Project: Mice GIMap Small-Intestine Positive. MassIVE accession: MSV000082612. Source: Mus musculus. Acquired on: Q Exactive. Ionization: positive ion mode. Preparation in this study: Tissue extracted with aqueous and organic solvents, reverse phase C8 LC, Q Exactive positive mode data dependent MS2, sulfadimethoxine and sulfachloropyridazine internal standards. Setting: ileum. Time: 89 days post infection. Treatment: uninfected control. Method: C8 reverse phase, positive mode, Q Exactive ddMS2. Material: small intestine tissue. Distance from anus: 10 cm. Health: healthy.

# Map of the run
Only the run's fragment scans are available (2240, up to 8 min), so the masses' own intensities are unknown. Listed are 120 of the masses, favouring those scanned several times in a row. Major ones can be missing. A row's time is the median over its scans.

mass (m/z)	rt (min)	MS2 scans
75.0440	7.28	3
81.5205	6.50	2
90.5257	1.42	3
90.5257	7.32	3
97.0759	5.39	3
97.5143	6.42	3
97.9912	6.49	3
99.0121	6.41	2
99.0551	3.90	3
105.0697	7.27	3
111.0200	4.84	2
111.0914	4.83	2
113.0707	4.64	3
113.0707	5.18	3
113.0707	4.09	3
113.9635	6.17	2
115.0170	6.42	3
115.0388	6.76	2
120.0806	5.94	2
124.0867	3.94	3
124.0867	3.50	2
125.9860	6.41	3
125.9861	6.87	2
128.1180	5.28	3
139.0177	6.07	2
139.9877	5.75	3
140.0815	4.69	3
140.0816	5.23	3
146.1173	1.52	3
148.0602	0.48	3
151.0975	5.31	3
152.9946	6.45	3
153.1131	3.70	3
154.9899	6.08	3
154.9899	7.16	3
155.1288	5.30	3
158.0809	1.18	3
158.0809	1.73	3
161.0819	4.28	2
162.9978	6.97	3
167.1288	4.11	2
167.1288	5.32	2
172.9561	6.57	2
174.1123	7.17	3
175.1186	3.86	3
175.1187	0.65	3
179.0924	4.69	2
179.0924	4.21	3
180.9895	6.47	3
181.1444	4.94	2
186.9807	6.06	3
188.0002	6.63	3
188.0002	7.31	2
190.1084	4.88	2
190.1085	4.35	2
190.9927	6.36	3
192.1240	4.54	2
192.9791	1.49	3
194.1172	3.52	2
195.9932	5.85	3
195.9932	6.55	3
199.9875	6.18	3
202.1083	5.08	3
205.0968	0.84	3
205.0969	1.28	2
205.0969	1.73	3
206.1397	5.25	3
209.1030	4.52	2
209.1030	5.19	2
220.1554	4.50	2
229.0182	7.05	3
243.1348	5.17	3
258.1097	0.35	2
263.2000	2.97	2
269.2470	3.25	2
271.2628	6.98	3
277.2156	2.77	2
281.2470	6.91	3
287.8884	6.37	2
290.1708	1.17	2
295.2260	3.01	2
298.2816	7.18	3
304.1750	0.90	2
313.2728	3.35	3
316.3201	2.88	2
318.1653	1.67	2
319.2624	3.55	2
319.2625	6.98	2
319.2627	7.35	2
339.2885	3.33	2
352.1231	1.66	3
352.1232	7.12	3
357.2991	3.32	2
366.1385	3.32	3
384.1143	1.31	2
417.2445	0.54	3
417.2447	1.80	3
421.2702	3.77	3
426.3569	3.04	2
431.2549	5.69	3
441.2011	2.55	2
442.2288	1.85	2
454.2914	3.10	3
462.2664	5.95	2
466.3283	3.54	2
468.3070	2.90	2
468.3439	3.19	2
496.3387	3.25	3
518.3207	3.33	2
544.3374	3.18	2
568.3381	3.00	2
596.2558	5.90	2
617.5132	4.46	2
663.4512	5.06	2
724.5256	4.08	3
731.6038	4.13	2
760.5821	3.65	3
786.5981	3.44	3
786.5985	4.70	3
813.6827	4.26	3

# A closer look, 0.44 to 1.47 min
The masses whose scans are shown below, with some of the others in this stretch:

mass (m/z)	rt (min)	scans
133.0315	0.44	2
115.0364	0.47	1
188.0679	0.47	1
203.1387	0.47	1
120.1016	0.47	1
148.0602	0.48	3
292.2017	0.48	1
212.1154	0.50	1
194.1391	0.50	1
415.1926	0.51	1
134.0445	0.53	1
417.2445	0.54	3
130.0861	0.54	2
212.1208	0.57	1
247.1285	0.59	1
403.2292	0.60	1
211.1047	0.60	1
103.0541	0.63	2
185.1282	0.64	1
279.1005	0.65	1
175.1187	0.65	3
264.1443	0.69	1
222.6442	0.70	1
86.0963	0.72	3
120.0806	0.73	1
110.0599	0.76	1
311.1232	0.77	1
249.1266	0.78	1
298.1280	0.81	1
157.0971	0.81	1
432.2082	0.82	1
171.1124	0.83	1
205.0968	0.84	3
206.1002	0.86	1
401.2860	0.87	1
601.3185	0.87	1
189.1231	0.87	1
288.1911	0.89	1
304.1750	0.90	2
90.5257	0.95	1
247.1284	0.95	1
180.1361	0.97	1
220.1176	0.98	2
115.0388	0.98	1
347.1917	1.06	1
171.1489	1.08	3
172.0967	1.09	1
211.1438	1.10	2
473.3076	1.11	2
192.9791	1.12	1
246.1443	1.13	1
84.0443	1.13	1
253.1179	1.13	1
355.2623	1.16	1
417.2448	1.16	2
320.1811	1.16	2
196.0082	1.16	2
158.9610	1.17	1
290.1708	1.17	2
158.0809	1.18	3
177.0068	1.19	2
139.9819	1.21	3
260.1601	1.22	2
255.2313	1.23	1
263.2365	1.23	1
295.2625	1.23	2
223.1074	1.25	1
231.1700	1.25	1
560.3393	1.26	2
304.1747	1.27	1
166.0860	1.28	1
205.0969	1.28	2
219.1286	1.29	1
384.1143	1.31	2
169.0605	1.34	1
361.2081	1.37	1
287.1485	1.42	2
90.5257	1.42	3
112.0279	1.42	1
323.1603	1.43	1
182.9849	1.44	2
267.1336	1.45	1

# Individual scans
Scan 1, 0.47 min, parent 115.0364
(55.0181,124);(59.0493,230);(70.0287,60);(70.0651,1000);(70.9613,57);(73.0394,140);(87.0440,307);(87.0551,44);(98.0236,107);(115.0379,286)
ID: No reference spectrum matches. No formula scored well. Low-mass fragments fit 73.0394 C2H5N2O+, 70.0287 C3H4NO+, 59.0493 C3H7O+.

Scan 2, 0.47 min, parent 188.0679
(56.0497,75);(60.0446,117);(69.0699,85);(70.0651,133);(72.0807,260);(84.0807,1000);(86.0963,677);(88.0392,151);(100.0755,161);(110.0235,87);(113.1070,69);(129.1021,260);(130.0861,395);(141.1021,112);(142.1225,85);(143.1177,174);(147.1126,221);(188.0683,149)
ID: Ion formula probably C9H11NNaO2+. This ion alone may not settle the call.

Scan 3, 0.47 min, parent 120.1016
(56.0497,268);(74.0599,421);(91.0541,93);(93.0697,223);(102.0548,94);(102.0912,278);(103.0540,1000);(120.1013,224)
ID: Ion formula C5H14NO2+; adduct and structure open. This scan alone may not settle the call.

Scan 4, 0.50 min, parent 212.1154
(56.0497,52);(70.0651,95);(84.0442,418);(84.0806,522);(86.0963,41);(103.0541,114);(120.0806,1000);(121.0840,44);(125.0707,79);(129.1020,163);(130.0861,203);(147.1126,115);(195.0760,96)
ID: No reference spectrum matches. No formula scored well. Low-mass fragments fit 147.1126 C6H15N2O2+, 129.1020 C6H13N2O+, 125.0707 C6H9N2O+, 120.0806 C8H10N+, 103.0541 C8H7+, 84.0806 C5H10N+, 70.0651 C4H8N+, 56.0497 C3H6N+.

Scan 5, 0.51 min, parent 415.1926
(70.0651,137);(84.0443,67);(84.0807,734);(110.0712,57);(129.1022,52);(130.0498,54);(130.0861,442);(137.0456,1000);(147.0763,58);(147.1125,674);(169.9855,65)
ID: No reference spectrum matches. Ranked ion formulas (unconfirmed): C16H27N6O7+ 0.43; C16H35N2O6S2+ 0.13. Low-mass fragments fit 147.1125 C6H15N2O2+, 147.0763 C5H11N2O3+, 137.0456 C5H5N4O+, 130.0861 C6H12NO2+, 130.0498 C5H8NO3+, 129.1022 C6H13N2O+, 110.0712 C5H8N3+, 84.0807 C5H10N+, 84.0443 C4H6NO+, 70.0651 C4H8N+.

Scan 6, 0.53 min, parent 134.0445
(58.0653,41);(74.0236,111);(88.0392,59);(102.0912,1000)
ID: Ion formula C4H8NO4+; adduct and structure open. Much of the strong signal is not assigned to this ion.

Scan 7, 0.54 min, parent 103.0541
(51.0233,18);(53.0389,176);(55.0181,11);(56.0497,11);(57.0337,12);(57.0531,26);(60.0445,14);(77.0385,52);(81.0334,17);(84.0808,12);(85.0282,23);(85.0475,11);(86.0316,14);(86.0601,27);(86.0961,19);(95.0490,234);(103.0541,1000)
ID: Ion formula C8H7+; adduct and structure open. This scan alone may not settle the call.

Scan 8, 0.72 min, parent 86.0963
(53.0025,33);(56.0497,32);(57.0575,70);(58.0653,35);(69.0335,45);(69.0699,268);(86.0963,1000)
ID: Ion formula C5H12N+; adduct and structure open. May be an in-source fragment. Confidence 1.00.
Peaks:
  56.0497: C3H6N+ (C2H6 lost)
  58.0653: C3H8N+ (C2H4 lost)
  69.0699: C5H9+ (NH3 lost)
  86.0963: C5H12N+ precursor

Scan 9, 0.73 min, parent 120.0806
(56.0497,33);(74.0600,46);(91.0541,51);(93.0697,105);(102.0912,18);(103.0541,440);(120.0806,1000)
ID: Ion formula C8H10N+; adduct and structure open. Confidence 1.00.
Peaks:
  56.0497: C3H6N+ (C5H4 lost)
  91.0541: C7H7+ (CH3N lost)
  93.0697: C7H9+ (HCN lost)
  103.0541: C8H7+ (NH3 lost)
  120.0806: C8H10N+ precursor

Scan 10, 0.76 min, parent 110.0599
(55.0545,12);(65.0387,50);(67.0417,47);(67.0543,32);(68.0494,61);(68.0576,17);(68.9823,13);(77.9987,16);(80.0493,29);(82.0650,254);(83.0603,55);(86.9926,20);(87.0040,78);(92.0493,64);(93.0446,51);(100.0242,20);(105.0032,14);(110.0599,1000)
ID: Ion formula C6H8NO+; adduct and structure open. Confidence 0.94.
Peaks:
  55.0545: C4H7+ (C2HNO lost)
  65.0387: C5H5+ (CH3NO lost)
  67.0543: C5H7+ (HNCO lost)
  68.0494: C4H6N+ (C2H2O lost)
  80.0493: C5H6N+ (CH2O lost)
  82.0650: C5H8N+ (CO lost)
  92.0493: C6H6N+ (H2O lost)
  110.0599: C6H8NO+ precursor
Structure candidates for C6H7NO [M+H]+, most likely first:
  3-Hydroxy-2-methylpyridine, Cc1ncccc1O (0.19)
  3-Aminophenol, Nc1cccc(O)c1 (0.03)
  something else (0.78)

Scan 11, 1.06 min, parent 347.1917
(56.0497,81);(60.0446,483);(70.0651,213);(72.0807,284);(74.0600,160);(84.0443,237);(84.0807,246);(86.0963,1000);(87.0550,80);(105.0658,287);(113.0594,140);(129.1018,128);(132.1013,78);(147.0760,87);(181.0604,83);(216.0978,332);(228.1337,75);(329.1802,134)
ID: [M+H]+ of C14H26N4O6; a weak lead is Ser-Gln-Ile, CCC(C)C(NC(=O)C(CCC(N)=O)NC(=O)C(N)CO)C(=O)O or something close to it. Confidence 0.52. Class: Carboxylic acids and derivatives.
Peaks:
  56.0497: C3H6N+
  60.0446: C2H6NO+
  70.0651: C4H8N+
  72.0807: C4H10N+
  74.0600: C3H8NO+
  84.0443: C4H6NO+
  84.0807: C5H10N+
  86.0963: C5H12N+
  87.0550: C3H7N2O+
  105.0658: C3H9N2O2+
  113.0594: C6H9O2+
  129.1018: C6H13N2O+
  132.1013: C6H14NO2+
  147.0760: C5H11N2O3+
  181.0604: C8H9N2O3+
  216.0978: C8H14N3O4+ (C6H13NO2 lost)
  228.1337: C10H18N3O3+ (C4H9NO3 lost)
  329.1802: C14H25N4O5+ (H2O lost)
Structure candidates for C14H26N4O6 [M+H]+, most likely first:
  Ser-Gln-Ile, CCC(C)C(NC(=O)C(CCC(N)=O)NC(=O)C(N)CO)C(=O)O (0.13)
  Ser-Gln-Leu, CC(C)CC(NC(=O)C(CCC(N)=O)NC(=O)C(N)CO)C(=O)O (0.10)
  something else (0.77)

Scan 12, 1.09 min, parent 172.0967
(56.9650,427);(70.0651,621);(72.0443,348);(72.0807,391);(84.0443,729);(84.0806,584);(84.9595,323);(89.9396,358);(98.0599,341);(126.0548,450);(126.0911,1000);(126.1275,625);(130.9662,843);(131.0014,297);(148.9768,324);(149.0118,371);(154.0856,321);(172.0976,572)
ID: Ion C8H14NO3+, likely [M+H]+ of C8H13NO3; structure open. Confidence 0.75.
Peaks:
  70.0651: C4H8N+ (C4H6O3 lost)
  72.0443: C3H6NO+ (C5H8O2 lost)
  72.0807: C4H10N+ (C4H4O3 lost)
  84.0443: C4H6NO+ (C4H8O2 lost)
  84.0806: C5H10N+ (C3H4O3 lost)
  98.0599: C5H8NO+ (C3H6O2 lost)
  126.0548: C6H8NO2+ (C2H6O lost)
  126.0911: C7H12NO+ (CH2O2 lost)
  154.0856: C8H12NO2+ (H2O lost)
  172.0976: C8H14NO3+ precursor

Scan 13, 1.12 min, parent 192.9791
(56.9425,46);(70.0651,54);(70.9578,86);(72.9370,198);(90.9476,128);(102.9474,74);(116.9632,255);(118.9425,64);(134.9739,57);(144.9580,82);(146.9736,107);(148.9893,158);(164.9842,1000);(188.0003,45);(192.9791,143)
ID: Reads as iron adduct ion (FeC4H9O5+). Confidence 0.93.

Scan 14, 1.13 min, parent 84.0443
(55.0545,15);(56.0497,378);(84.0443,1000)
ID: Ion C4H6NO+, likely [M+H]+ of C4H5NO; structure open. Confidence 0.80.
Peaks:
  56.0497: C3H6N+ (CO lost)
  84.0443: C4H6NO+ precursor

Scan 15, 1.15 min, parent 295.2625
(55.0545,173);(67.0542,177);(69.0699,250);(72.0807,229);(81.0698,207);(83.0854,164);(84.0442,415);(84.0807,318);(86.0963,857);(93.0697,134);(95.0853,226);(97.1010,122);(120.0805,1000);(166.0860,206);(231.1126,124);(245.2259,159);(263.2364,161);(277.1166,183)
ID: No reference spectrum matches. No formula scored well. Neutral losses: CH4O to 263.2364. Low-mass fragments fit 97.1010 C7H13+, 95.0853 C7H11+, 93.0697 C7H9+, 86.0963 C5H12N+, 84.0807 C5H10N+, 84.0442 C4H6NO+, 83.0854 C6H11+, 81.0698 C6H9+, 72.0807 C4H10N+, 69.0699 C5H9+, 67.0542 C5H7+, 55.0545 C4H7+.

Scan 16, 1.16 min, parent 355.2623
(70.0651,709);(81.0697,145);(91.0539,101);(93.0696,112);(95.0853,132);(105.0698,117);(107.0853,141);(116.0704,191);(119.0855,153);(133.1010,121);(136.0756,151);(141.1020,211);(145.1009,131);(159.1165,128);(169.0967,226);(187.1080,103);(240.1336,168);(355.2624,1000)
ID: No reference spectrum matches. No formula scored well. Low-mass fragments fit 159.1165 C12H15+, 145.1009 C11H13+, 141.1020 C7H13N2O+, 136.0756 C8H10NO+, 133.1010 C10H13+, 119.0855 C9H11+, 116.0704 C5H10NO2+, 107.0853 C8H11+, 105.0698 C8H9+, 95.0853 C7H11+, 93.0696 C7H9+, 91.0539 C7H7+, 81.0697 C6H9+, 70.0651 C4H8N+.

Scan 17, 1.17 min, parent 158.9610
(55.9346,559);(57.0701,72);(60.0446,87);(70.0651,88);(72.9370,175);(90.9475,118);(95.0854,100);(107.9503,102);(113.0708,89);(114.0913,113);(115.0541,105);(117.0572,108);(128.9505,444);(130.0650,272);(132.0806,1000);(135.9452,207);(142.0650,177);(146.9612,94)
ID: Reads as iron adduct ion (FeC3H5NO3+). Confidence 0.97.

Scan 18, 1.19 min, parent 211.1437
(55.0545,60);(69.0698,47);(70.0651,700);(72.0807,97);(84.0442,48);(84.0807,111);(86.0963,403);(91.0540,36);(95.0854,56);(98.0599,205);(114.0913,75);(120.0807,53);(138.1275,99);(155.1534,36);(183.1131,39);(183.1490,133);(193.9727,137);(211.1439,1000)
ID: Likely Cyclo(proline-leucine), CC(C)CC1NC(=O)C2CCCN2C1=O or a close isomer (C11H18N2O2, [M+H]+). Confidence 0.87. Class: Carboxylic acids and derivatives.
Peaks:
  55.0545: C4H7+ (C7H12N2O2 lost)
  69.0698: C5H9+ (C6H10N2O2 lost)
  70.0651: C4H8N+ (C7H11NO2 lost)
  72.0807: C4H10N+ (C7H9NO2 lost)
  84.0442: C4H6NO+ (C7H13NO lost)
  84.0807: C5H10N+ (C6H9NO2 lost)
  86.0963: C5H12N+ (C6H7NO2 lost)
  91.0540: C7H7+ (C4H12N2O2 lost)
  95.0854: C7H11+ (C4H8N2O2 lost)
  98.0599: C5H8NO+ (C6H11NO lost)
  114.0913: C6H12NO+ (C5H7NO lost)
  120.0807: C8H10N+ (C3H9NO2 lost)
  138.1275: C9H16N+ (C2H3NO2 lost)
  155.1534: C9H19N2+ (C2O2 lost)
  183.1131: C9H15N2O2+ (C2H4 lost)
  183.1490: C10H19N2O+ (CO lost)
  211.1439: C11H19N2O2+ precursor
Structure candidates for C11H18N2O2 [M+H]+, most likely first:
  Cyclo(proline-leucine), CC(C)CC1NC(=O)C2CCCN2C1=O (0.36)
  something else (0.64)

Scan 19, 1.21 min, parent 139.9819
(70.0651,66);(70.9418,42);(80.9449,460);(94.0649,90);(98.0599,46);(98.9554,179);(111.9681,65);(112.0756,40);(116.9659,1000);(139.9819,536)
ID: Reads as inorganic or metal-containing ion. Confidence 0.80.

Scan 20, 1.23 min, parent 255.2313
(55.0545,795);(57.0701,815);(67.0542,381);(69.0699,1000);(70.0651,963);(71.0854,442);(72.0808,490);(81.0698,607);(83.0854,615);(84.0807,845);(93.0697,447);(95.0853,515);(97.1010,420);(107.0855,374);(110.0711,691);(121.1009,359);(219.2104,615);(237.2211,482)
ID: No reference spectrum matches. No formula scored well. Neutral losses: H2O to 237.2211, 2 H2O to 219.2104. Low-mass fragments fit 97.1010 C7H13+, 95.0853 C7H11+, 83.0854 C6H11+, 81.0698 C6H9+, 71.0854 C5H11+, 69.0699 C5H9+, 67.0542 C5H7+, 57.0701 C4H9+, 55.0545 C4H7+.

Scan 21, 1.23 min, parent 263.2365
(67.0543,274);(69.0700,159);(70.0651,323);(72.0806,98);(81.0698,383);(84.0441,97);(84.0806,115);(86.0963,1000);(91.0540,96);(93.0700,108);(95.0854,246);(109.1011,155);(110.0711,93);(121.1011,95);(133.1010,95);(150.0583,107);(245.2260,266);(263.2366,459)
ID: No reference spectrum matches. No formula scored well. Neutral losses: H2O to 245.2260. Low-mass fragments fit 133.1010 C10H13+, 121.1011 C9H13+, 109.1011 C8H13+, 95.0854 C7H11+, 93.0700 C7H9+, 91.0540 C7H7+, 81.0698 C6H9+, 69.0700 C5H9+, 67.0543 C5H7+.

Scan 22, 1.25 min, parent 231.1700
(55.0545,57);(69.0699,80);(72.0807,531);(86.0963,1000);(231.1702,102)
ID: [M+H]+ of C11H22N2O3; a weak lead is H-Ile-Val-OH, CCC(C)C(N)C(=O)NC(C(=O)O)C(C)C or something close to it. Confidence 0.51.
Peaks:
  55.0545: C4H7+ (C7H16N2O3 lost)
  69.0699: C5H9+ (C6H14N2O3 lost)
  72.0807: C4H10N+ (C7H13NO3 lost)
  86.0963: C5H12N+ (C6H11NO3 lost)
  231.1702: C11H23N2O3+ precursor

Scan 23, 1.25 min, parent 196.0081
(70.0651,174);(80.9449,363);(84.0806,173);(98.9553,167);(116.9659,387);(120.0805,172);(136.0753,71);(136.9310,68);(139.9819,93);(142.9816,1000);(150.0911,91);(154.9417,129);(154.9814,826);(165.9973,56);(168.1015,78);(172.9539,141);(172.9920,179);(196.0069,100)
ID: Reads as metal adduct ion. Confidence 0.66.

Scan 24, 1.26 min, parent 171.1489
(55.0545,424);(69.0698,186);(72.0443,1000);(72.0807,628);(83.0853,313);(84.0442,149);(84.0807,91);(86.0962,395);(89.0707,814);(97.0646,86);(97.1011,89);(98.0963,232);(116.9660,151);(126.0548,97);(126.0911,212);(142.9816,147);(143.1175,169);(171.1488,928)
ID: Ion C9H19N2O+, likely [M+H]+ of C9H18N2O; structure open. Confidence 0.89.
Peaks:
  55.0545: C4H7+ (C5H12N2O lost)
  69.0698: C5H9+ (C4H10N2O lost)
  72.0443: C3H6NO+ (C6H13N lost)
  72.0807: C4H10N+ (C5H9NO lost)
  83.0853: C6H11+ (C3H8N2O lost)
  84.0442: C4H6NO+ (C5H13N lost)
  84.0807: C5H10N+ (C4H9NO lost)
  86.0962: C5H12N+ (C4H7NO lost)
  89.0707: C3H9N2O+ (C6H10 lost)
  97.0646: C6H9O+ (C3H10N2 lost)
  97.1011: C7H13+ (C2H6N2O lost)
  98.0963: C6H12N+ (C3H7NO lost)
  126.0911: C7H12NO+ (C2H7N lost)
  143.1175: C7H15N2O+ (C2H4 lost)
  171.1488: C9H19N2O+ precursor
Structure candidates for C9H18N2O [M+H]+, most likely first:
  3-Cyclohexyl-1,1-dimethylurea, CN(C)C(=O)NC1CCCCC1 (0.15)
  [(E)-hex-2-enyl] N,N-dimethylcarbamimidate, CCCC=CCOC(=N)N(C)C (0.04)
  something else (0.81)

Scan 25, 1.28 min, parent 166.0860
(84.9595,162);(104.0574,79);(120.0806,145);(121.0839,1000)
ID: Ion formula C9H12NO2+; adduct and structure open. May be an in-source fragment. Much of the strong signal is not assigned to this ion.

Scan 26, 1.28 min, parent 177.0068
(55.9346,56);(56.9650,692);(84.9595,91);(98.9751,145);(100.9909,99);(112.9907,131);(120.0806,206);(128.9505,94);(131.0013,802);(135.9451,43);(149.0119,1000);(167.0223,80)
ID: Reads as calcium adduct ion (CaC4H9O5+). Confidence 0.95.

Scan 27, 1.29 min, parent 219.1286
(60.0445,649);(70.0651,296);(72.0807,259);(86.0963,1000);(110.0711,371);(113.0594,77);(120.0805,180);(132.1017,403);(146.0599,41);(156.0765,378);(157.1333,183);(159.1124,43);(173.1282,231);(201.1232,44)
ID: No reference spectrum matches. No formula scored well. Low-mass fragments fit 157.1333 C8H17N2O+, 86.0963 C5H12N+, 72.0807 C4H10N+, 70.0651 C4H8N+, 60.0445 C2H6NO+.

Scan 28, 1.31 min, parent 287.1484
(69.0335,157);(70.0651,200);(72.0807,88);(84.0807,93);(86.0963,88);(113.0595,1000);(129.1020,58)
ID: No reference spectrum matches. No formula scored well. Low-mass fragments fit 129.1020 C6H13N2O+, 113.0595 C6H9O2+, 86.0963 C5H12N+, 84.0807 C5H10N+, 72.0807 C4H10N+, 70.0651 C4H8N+, 69.0335 C4H5O+.

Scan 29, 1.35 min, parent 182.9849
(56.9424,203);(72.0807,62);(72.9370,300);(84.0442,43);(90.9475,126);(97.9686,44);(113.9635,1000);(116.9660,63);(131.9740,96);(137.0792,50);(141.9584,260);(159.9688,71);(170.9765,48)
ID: Reads as inorganic or metal-containing ion. Confidence 0.80.

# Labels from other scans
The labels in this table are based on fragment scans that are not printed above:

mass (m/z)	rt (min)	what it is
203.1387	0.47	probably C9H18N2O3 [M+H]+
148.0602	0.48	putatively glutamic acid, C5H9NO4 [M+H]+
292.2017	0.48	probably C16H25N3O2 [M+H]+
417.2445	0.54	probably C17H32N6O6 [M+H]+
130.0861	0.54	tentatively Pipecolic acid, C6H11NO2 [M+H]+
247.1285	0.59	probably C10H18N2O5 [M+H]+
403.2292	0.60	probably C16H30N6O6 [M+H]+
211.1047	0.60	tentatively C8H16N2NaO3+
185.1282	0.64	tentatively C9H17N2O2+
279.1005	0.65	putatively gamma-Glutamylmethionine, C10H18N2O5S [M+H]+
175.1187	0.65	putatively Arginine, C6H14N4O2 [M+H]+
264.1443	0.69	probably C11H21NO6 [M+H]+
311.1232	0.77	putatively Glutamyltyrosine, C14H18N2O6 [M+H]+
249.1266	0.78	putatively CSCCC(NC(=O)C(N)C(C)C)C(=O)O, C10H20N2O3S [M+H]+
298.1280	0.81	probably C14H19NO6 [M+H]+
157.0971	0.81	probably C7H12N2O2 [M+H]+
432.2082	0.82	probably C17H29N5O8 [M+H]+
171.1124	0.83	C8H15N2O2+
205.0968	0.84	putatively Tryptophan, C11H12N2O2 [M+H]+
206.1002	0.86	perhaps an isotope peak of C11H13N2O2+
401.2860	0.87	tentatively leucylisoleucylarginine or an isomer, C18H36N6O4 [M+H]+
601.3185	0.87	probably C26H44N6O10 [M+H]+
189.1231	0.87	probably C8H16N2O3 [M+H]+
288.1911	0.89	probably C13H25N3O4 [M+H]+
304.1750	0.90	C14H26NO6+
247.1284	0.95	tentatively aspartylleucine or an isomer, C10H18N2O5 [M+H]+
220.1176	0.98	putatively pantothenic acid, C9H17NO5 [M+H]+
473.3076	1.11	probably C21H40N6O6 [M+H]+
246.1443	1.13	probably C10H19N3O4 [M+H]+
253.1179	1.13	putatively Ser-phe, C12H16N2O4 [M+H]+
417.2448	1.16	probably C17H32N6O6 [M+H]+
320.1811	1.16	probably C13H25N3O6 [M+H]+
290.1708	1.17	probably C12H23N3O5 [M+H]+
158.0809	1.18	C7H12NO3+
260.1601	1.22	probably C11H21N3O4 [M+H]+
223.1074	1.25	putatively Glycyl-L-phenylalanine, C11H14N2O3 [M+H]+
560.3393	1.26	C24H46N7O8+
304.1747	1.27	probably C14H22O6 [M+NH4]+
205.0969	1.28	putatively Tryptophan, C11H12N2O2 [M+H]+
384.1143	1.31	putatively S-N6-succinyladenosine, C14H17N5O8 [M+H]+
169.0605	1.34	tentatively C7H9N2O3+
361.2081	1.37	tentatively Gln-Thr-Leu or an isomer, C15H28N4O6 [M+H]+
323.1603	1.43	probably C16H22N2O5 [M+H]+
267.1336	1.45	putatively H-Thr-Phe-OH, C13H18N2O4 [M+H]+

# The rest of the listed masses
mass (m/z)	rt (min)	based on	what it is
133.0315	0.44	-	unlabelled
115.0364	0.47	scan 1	unlabelled
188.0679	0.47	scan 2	tentatively C9H11NNaO2+
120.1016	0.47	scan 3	probably C5H14NO2+
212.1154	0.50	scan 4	unlabelled
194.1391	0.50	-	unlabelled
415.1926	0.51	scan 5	unlabelled
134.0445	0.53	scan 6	probably C4H8NO4+ (the spectrum may be mixed)
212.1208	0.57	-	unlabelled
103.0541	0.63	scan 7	probably C8H7+
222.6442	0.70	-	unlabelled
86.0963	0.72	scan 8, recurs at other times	C5H12N+ (perhaps background, or a peak's tail)
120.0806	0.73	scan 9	C8H10N+
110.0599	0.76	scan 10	C6H8NO+
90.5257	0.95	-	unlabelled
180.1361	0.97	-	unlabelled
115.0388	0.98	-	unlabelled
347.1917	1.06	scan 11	tentatively Ser-Gln-Ile or an isomer, C14H26N4O6 [M+H]+
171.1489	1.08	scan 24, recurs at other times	probably C9H18N2O [M+H]+ (perhaps background, or a peak's tail)
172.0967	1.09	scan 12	probably C8H13NO3 [M+H]+
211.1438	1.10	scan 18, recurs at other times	likely Cyclo(proline-leucine) or an isomer, C11H18N2O2 [M+H]+ (perhaps background, or a peak's tail)
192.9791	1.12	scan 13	probably an iron adduct ion
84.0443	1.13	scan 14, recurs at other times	probably C4H5NO [M+H]+ (perhaps background, or a peak's tail)
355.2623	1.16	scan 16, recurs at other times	unlabelled (perhaps background, or a peak's tail)
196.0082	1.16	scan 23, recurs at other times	probably a metal adduct ion (perhaps background, or a peak's tail)
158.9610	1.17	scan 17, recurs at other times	probably an iron adduct ion (perhaps background, or a peak's tail)
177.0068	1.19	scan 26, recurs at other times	probably a calcium adduct ion (perhaps background, or a peak's tail)
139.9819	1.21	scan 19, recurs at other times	probably an inorganic or metal-containing ion (perhaps background, or a peak's tail)
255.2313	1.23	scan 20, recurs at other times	unlabelled (perhaps background, or a peak's tail)
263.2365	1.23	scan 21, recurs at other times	unlabelled (perhaps background, or a peak's tail)
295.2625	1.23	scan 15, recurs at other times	unlabelled (perhaps background, or a peak's tail)
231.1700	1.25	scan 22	tentatively H-Ile-Val-OH or an isomer, C11H22N2O3 [M+H]+
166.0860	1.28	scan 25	probably C9H12NO2+ (the spectrum may be mixed)
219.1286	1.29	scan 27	unlabelled
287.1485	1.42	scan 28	unlabelled
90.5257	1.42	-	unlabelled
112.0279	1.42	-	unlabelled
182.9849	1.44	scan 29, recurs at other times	probably an inorganic or metal-containing ion (perhaps background, or a peak's tail)